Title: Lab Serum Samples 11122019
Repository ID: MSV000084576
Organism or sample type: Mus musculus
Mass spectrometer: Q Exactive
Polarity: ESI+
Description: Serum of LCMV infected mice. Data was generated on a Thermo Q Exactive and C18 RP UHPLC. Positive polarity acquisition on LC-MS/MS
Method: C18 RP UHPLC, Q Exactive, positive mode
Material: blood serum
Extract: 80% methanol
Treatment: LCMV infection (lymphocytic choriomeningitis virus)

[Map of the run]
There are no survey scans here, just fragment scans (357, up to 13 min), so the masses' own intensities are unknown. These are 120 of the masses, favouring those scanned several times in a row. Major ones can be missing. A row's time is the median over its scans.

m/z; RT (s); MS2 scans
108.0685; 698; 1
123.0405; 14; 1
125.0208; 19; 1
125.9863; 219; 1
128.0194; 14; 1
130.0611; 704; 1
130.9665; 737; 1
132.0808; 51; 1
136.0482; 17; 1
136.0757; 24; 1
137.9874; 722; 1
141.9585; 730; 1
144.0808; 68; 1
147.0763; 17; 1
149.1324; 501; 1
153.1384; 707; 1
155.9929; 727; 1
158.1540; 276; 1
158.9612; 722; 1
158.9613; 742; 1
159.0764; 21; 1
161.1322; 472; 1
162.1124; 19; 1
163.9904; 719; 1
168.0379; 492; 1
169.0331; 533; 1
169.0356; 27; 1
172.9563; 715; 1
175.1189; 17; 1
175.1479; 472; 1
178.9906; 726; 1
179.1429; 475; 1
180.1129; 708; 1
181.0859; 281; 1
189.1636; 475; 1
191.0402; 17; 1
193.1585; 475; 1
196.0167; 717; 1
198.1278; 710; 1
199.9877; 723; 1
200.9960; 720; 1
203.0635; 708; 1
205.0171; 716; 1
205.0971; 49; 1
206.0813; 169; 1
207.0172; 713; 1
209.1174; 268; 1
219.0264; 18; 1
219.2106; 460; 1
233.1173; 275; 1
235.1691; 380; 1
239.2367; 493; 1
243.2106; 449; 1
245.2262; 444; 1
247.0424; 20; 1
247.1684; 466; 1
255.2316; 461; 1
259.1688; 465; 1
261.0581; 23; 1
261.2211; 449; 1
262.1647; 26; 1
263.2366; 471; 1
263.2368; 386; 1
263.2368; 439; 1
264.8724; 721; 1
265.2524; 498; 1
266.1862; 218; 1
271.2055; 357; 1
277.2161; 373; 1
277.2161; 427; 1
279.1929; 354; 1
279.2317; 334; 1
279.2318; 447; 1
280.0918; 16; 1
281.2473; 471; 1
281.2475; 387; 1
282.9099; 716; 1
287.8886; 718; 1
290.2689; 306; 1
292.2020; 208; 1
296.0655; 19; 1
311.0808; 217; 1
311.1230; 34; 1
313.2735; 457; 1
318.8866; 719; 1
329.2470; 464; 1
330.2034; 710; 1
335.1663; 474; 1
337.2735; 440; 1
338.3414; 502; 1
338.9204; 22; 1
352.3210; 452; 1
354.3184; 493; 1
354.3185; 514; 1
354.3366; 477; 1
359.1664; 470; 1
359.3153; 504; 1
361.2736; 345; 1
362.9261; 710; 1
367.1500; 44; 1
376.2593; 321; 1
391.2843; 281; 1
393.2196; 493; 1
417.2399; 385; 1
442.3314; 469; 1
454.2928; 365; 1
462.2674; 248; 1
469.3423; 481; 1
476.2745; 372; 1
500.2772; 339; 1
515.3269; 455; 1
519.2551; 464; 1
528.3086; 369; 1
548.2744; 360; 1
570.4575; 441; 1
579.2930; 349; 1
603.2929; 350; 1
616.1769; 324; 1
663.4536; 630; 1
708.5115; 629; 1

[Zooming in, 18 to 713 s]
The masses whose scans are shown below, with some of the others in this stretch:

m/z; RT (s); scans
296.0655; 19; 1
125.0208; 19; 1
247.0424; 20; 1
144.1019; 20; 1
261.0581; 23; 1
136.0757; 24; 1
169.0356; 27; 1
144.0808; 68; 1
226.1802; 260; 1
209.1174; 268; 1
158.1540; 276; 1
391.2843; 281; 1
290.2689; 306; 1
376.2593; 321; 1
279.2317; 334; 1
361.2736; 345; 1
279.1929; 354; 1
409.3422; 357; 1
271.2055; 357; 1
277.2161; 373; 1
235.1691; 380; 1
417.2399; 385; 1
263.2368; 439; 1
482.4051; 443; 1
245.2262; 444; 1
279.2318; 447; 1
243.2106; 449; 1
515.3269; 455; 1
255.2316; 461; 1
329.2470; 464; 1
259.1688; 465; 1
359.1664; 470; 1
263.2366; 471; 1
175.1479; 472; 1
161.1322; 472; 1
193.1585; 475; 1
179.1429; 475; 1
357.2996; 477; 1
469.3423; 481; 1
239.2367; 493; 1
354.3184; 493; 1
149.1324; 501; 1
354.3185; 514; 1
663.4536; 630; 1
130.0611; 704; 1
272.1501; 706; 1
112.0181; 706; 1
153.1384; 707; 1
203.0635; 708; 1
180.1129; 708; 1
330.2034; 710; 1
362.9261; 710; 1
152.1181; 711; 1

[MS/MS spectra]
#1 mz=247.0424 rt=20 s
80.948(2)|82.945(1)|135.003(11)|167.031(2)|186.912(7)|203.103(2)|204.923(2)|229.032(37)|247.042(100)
Likely formula C7H12O8 ([M+Na]+, ion C7H12NaO8+). Estimated probability 0.99.
Assigned peaks:
167.031 = C6H8NaO4+ (CH4O4 lost)
229.032 = C7H10NaO7+ (H2O lost)
247.042 = C7H12NaO8+ precursor
Possible structures for C7H12O8 [M+Na]+ (probability):
2,3-dihydroxy-3-(3,4,5-trihydroxyoxolan-2-yl)propanoic acid, O=C(O)C(O)C(O)C1OC(O)C(O)C1O: 8%
2,3,4,5,6-pentahydroxy-7-oxoheptanoic acid, O=CC(O)C(O)C(O)C(O)C(O)C(=O)O: 7%
2,3,4,5-tetrahydroxyheptanedioic acid, O=C(O)CC(O)C(O)C(O)C(O)C(=O)O: 7%
something else: 78%

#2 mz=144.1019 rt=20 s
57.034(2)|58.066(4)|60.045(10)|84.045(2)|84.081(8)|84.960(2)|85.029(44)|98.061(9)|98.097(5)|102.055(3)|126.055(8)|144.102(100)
Composition C7H14NO2+; not identified further. Estimated probability 1.00.
Assigned peaks:
57.034 = C3H5O+ (C4H9NO lost)
58.066 = C3H8N+ (C4H6O2 lost)
60.045 = C2H6NO+ (C5H8O lost)
84.045 = C4H6NO+ (C3H8O lost)
84.081 = C5H10N+ (C2H4O2 lost)
85.029 = C4H5O2+ (C3H9N lost)
98.061 = C5H8NO+ (C2H6O lost)
98.097 = C6H12N+ (CH2O2 lost)
102.055 = C4H8NO2+ (C3H6 lost)
144.102 = C7H14NO2+ precursor

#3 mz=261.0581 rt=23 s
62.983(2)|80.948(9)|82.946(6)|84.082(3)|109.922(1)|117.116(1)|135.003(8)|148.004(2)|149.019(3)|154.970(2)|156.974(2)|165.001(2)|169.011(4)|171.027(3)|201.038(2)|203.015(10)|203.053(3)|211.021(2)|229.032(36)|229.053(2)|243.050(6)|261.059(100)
Likely formula C8H14O8 ([M+Na]+, ion C8H14NaO8+). Estimated probability 0.90.
Assigned peaks:
156.974 = C3H2NaO6+
169.011 = C5H6NaO5+ (C3H8O3 lost)
171.027 = C5H8NaO5+ (C3H6O3 lost)
201.038 = C6H10NaO6+ (C2H4O2 lost)
203.053 = C6H12NaO6+ (C2H2O2 lost)
229.032 = C7H10NaO7+ (CH4O lost)
261.059 = C8H14NaO8+ precursor
Possible structures for C8H14O8 [M+Na]+ (probability):
COC1(C(=O)O)OC(CO)C(O)C(O)C1O: 27%
something else: 73%

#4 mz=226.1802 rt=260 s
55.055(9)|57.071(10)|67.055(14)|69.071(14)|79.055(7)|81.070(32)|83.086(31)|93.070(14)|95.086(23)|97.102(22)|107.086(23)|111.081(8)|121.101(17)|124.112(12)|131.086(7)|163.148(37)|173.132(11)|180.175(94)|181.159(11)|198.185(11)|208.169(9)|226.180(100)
Composition C13H24NO2+; not identified further. Estimated probability 1.00.
Assigned peaks:
55.055 = C4H7+
57.071 = C4H9+
67.055 = C5H7+
69.071 = C5H9+
79.055 = C6H7+
81.070 = C6H9+
83.086 = C6H11+
93.070 = C7H9+
95.086 = C7H11+
97.102 = C7H13+
107.086 = C8H11+
111.081 = C7H11O+
121.101 = C9H13+
124.112 = C8H14N+
131.086 = C10H11+
163.148 = C12H19+ (CH5NO2 lost)
173.132 = C13H17+ (2 H2O + NH3 lost)
180.175 = C12H22N+ (CH2O2 lost)
181.159 = C12H21O+ (CH3NO lost)
198.185 = C12H24NO+ (CO lost)
208.169 = C13H22NO+ (H2O lost)
226.180 = C13H24NO2+ precursor
Possible structures (probability):
13-amino-13-oxotridecanoic acid, NC(=O)CCCCCCCCCCCC(=O)O as [M+H-H2O]+ (in silico): 9%
azacyclotetradecane-2,14-dione, O=C1CCCCCCCCCCCC(=O)N1 as [M+H]+: 3%
12-(methylamino)-12-oxododecanoic acid, CNC(=O)CCCCCCCCCCC(=O)O as [M+H-H2O]+: 3%
something else: 85%

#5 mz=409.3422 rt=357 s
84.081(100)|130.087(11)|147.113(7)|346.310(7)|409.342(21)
Likely formula C24H44N2O3 ([M+H]+, ion C24H45N2O3+). Estimated probability 0.99. Likely class: Carboxylic acids and derivatives.
Assigned peaks:
84.081 = C5H10N+
130.087 = C6H12NO2+
147.113 = C6H15N2O2+
346.310 = C23H40NO+ (CH5NO2 lost)
409.342 = C24H45N2O3+ precursor

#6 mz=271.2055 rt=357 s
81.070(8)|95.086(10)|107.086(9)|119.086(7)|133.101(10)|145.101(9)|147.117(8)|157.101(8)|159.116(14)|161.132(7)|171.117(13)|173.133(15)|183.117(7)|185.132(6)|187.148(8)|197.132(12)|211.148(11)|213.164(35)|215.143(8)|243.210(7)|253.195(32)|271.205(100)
[M+H-H2O]+, C19H28O2, CC12CCC3C(CC=C4CC(O)CCC43C)C1CCC2=O, Dehydroepiandrosterone [level 2].
Assigned peaks:
81.070 = C6H9+
95.086 = C7H11+
107.086 = C8H11+
119.086 = C9H11+
133.101 = C10H13+
145.101 = C11H13+
147.117 = C11H15+
157.101 = C12H13+
159.116 = C12H15+
161.132 = C12H17+
171.117 = C13H15+
173.133 = C13H17+ (C6H10O lost)
183.117 = C14H15+ (C5H12O lost)
185.132 = C14H17+ (C5H10O lost)
187.148 = C14H19+ (C5H8O lost)
197.132 = C15H17+ (C4H10O lost)
211.148 = C16H19+ (C3H8O lost)
213.164 = C16H21+ (C3H6O lost)
215.143 = C15H19O+ (C4H8 lost)
253.195 = C19H25+ (H2O lost)
271.205 = C19H27O+ precursor

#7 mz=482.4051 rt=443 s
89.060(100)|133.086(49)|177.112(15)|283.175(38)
Likely formula C25H52O7 ([M+NH4]+, ion C25H56NO7+). Estimated probability 0.93. Likely class: Organooxygen compounds.
Assigned peaks:
283.175 = C12H27O7+
Possible structures for C25H52O7 [M+NH4]+ (probability):
CCCCCCCCCCCCCOCCOCCOCCOCCOCCOCCO: 28%
CCCCCCCCCCCC(C)OCCOCCOCCOCCOCCOCCO (in silico): 6%
something else: 66%

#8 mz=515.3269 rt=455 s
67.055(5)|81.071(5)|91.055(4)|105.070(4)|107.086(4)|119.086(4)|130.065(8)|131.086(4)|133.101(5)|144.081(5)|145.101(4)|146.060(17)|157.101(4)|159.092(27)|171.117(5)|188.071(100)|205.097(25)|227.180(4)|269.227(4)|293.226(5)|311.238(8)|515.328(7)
Likely formula C33H42N2O3 ([M+H]+, ion C33H43N2O3+). Estimated probability 0.96. Likely class: Carboxylic acids and derivatives.
Assigned peaks:
67.055 = C5H7+
81.071 = C6H9+
130.065 = C9H8N+
133.101 = C10H13+
144.081 = C10H10N+
145.101 = C11H13+
146.060 = C9H8NO+
159.092 = C10H11N2+
171.117 = C13H15+
188.071 = C11H10NO2+
205.097 = C11H13N2O2+
269.227 = C20H29+
293.226 = C22H29+
311.238 = C22H31O+
515.328 = C33H43N2O3+ precursor

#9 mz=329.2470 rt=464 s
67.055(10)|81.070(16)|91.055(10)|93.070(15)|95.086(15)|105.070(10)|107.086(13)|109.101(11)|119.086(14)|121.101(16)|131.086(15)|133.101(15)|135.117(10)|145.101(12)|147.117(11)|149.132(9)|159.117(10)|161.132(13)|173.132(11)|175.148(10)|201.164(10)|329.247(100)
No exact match. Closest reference: FA 20:4;O ([M+H-H2O]+ 303.2319), shifted by +26.0157 (+C2H2). Ion formula C22H33O2+. Likely change: C2H2 more (two carbons and a double bond). The formula is firmer than the structure.
Assigned peaks:
67.055 = C5H7+
81.070 = C6H9+
91.055 = C7H7+
93.070 = C7H9+
95.086 = C7H11+
105.070 = C8H9+
107.086 = C8H11+
109.101 = C8H13+
119.086 = C9H11+
121.101 = C9H13+
131.086 = C10H11+
133.101 = C10H13+
135.117 = C10H15+
145.101 = C11H13+
147.117 = C11H15+
149.132 = C11H17+
159.117 = C12H15+
161.132 = C12H17+
173.132 = C13H17+
175.148 = C13H19+
201.164 = C15H21+
329.247 = C22H33O2+ precursor

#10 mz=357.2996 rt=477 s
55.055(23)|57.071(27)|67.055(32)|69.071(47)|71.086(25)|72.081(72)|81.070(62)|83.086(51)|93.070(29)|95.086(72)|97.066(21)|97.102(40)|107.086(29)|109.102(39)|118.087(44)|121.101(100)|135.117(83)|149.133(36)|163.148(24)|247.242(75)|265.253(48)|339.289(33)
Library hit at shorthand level: MG 18:1 | C21H40O4 | [M+H]+.
Assigned peaks:
55.055 = C4H7+
57.071 = C4H9+
67.055 = C5H7+
69.071 = C5H9+
71.086 = C5H11+
81.070 = C6H9+
83.086 = C6H11+
93.070 = C7H9+
95.086 = C7H11+
97.066 = C6H9O+
97.102 = C7H13+
107.086 = C8H11+
109.102 = C8H13+
121.101 = C9H13+
135.117 = C10H15+
149.133 = C11H17+
163.148 = C12H19+
247.242 = C18H31+
265.253 = C18H33O+ (C3H8O3 lost)

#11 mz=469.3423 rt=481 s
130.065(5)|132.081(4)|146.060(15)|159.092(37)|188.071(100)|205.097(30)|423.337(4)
Likely formula C29H44N2O3 ([M+H]+, ion C29H45N2O3+). Estimated probability 0.99. Likely class: Carboxylic acids and derivatives.
Assigned peaks:
130.065 = C9H8N+
146.060 = C9H8NO+
159.092 = C10H11N2+
188.071 = C11H10NO2+
205.097 = C11H13N2O2+
423.337 = C28H43N2O+ (CH2O2 lost)

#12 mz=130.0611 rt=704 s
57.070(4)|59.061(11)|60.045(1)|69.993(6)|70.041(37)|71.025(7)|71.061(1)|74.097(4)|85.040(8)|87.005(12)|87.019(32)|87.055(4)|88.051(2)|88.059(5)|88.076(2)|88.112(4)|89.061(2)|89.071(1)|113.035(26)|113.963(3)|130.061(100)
Likely formula C4H7N3O2 ([M+H]+, ion C4H8N3O2+). Estimated probability 0.82.
Assigned peaks:
59.061 = C2H7N2+ (C2HNO2 lost)
69.993 = C2NO2+ (C2H8N2 lost)
71.025 = C2H3N2O+ (C2H5NO lost)
85.040 = C3H5N2O+ (CH3NO lost)
87.019 = C2H3N2O2+ (C2H5N lost)
87.055 = C3H7N2O+ (HNCO lost)
113.035 = C4H5N2O2+ (NH3 lost)
130.061 = C4H8N3O2+ precursor

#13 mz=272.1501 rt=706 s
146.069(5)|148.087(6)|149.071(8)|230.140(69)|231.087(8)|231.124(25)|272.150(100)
Tentative composition C14H18N5O+. This ion alone may not settle the call. Estimated probability 0.80.
Assigned peaks:
148.087 = C8H10N3+
149.071 = C8H9N2O+
230.140 = C12H16N5+ (C2H2O lost)
231.124 = C12H15N4O+ (C2H3N lost)
272.150 = C14H18N5O+ precursor

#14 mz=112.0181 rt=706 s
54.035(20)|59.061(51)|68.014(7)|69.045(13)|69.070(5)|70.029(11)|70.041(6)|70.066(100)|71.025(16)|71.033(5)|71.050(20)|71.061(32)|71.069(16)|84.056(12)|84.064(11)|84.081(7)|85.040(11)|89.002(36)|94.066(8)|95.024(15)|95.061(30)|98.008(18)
Formula: undetermined. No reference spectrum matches.

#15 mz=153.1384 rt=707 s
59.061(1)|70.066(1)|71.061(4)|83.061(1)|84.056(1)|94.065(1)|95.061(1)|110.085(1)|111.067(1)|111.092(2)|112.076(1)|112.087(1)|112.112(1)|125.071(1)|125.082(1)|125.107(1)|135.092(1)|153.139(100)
Tentative composition C9H17N2+. Estimated probability 0.90.
Assigned peaks:
59.061 = C2H7N2+ (C7H10 lost)
70.066 = C4H8N+ (C5H9N lost)
71.061 = C3H7N2+ (C6H10 lost)
83.061 = C4H7N2+ (C5H10 lost)
94.065 = C6H8N+ (C3H9N lost)
95.061 = C5H7N2+ (C4H10 lost)
111.092 = C6H11N2+ (C3H6 lost)
112.112 = C7H14N+ (C2H3N lost)
125.107 = C7H13N2+ (C2H4 lost)
153.139 = C9H17N2+ precursor

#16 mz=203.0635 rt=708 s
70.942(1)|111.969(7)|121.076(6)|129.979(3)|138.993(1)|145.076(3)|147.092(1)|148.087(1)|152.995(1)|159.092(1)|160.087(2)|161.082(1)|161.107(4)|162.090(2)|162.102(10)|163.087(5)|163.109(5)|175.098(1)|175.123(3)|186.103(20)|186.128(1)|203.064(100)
By mass alone: 145.076 C9H9N2+. Formula: undetermined. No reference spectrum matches.

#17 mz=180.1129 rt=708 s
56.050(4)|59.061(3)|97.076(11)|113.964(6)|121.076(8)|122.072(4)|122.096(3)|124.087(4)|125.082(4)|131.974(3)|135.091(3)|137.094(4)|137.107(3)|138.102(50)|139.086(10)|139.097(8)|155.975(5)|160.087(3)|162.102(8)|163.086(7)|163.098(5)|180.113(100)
Composition C9H14N3O+; not identified further. Estimated probability 0.99.
Assigned peaks:
56.050 = C3H6N+
59.061 = C2H7N2+
97.076 = C5H9N2+ (C4H5NO lost)
121.076 = C7H9N2+ (C2H5NO lost)
122.072 = C6H8N3+ (C3H6O lost)
122.096 = C8H12N+ (CH2N2O lost)
124.087 = C6H10N3+ (C3H4O lost)
135.091 = C8H11N2+ (CH3NO lost)
137.107 = C8H13N2+ (HNCO lost)
138.102 = C7H12N3+ (C2H2O lost)
139.086 = C7H11N2O+ (C2H3N lost)
162.102 = C9H12N3+ (H2O lost)
180.113 = C9H14N3O+ precursor

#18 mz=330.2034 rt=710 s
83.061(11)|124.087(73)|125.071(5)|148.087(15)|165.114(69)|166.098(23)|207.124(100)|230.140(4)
By mass alone: 166.098 C8H12N3O+, 165.114 C8H13N4+, 124.087 C6H10N3+, 83.061 C4H7N2+. Candidate ion formulas, none certain: C16H24N7O+ 0.11. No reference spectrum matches.

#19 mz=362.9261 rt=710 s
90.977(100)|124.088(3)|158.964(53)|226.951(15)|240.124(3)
Likely salt cluster ion. Estimated probability 0.94.

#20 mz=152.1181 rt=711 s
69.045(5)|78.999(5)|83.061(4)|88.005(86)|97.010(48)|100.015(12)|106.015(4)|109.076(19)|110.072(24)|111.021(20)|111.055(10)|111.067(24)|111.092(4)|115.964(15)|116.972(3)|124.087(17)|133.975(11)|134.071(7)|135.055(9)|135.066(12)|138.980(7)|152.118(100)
Tentative composition C8H14N3+. This scan alone may not settle the call.

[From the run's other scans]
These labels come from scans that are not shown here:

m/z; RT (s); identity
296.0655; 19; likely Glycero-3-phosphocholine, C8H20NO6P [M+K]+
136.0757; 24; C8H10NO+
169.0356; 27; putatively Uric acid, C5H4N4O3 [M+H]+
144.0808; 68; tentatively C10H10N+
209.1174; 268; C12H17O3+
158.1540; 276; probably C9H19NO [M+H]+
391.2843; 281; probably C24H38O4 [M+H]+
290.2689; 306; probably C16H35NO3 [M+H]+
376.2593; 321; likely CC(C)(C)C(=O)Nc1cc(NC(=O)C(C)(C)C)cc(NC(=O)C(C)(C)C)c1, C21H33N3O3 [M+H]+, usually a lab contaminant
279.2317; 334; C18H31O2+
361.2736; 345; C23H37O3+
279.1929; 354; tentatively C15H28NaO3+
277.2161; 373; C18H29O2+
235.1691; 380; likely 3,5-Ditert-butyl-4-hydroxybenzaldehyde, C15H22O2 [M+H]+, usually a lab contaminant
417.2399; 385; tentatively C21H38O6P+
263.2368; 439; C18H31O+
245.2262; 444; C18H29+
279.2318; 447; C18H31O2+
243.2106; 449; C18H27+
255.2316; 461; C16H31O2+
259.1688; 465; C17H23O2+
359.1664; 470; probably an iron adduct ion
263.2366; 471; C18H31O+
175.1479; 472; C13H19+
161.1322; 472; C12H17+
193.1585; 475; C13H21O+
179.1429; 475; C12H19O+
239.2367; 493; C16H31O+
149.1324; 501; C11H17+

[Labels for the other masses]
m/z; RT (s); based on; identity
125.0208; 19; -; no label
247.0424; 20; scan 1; probably C7H12O8 [M+Na]+
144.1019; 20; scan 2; C7H14NO2+
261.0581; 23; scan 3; probably C8H14O8 [M+Na]+
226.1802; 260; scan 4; C13H24NO2+
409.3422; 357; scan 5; probably C24H44N2O3 [M+H]+
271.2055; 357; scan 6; putatively Dehydroepiandrosterone, C19H28O2 [M+H-H2O]+
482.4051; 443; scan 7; probably C25H52O7 [M+NH4]+
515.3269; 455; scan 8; probably C33H42N2O3 [M+H]+
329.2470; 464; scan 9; C22H33O2+
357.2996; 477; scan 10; putatively MG 18:1, C21H40O4 [M+H]+
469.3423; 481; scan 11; probably C29H44N2O3 [M+H]+
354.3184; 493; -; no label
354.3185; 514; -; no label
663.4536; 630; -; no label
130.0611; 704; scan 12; probably C4H7N3O2 [M+H]+
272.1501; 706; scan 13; tentatively C14H18N5O+
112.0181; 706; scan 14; no label
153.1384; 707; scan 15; tentatively C9H17N2+
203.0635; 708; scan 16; no label
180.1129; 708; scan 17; C9H14N3O+
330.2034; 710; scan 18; no label
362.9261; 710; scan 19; probably a salt cluster ion
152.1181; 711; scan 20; tentatively C8H14N3+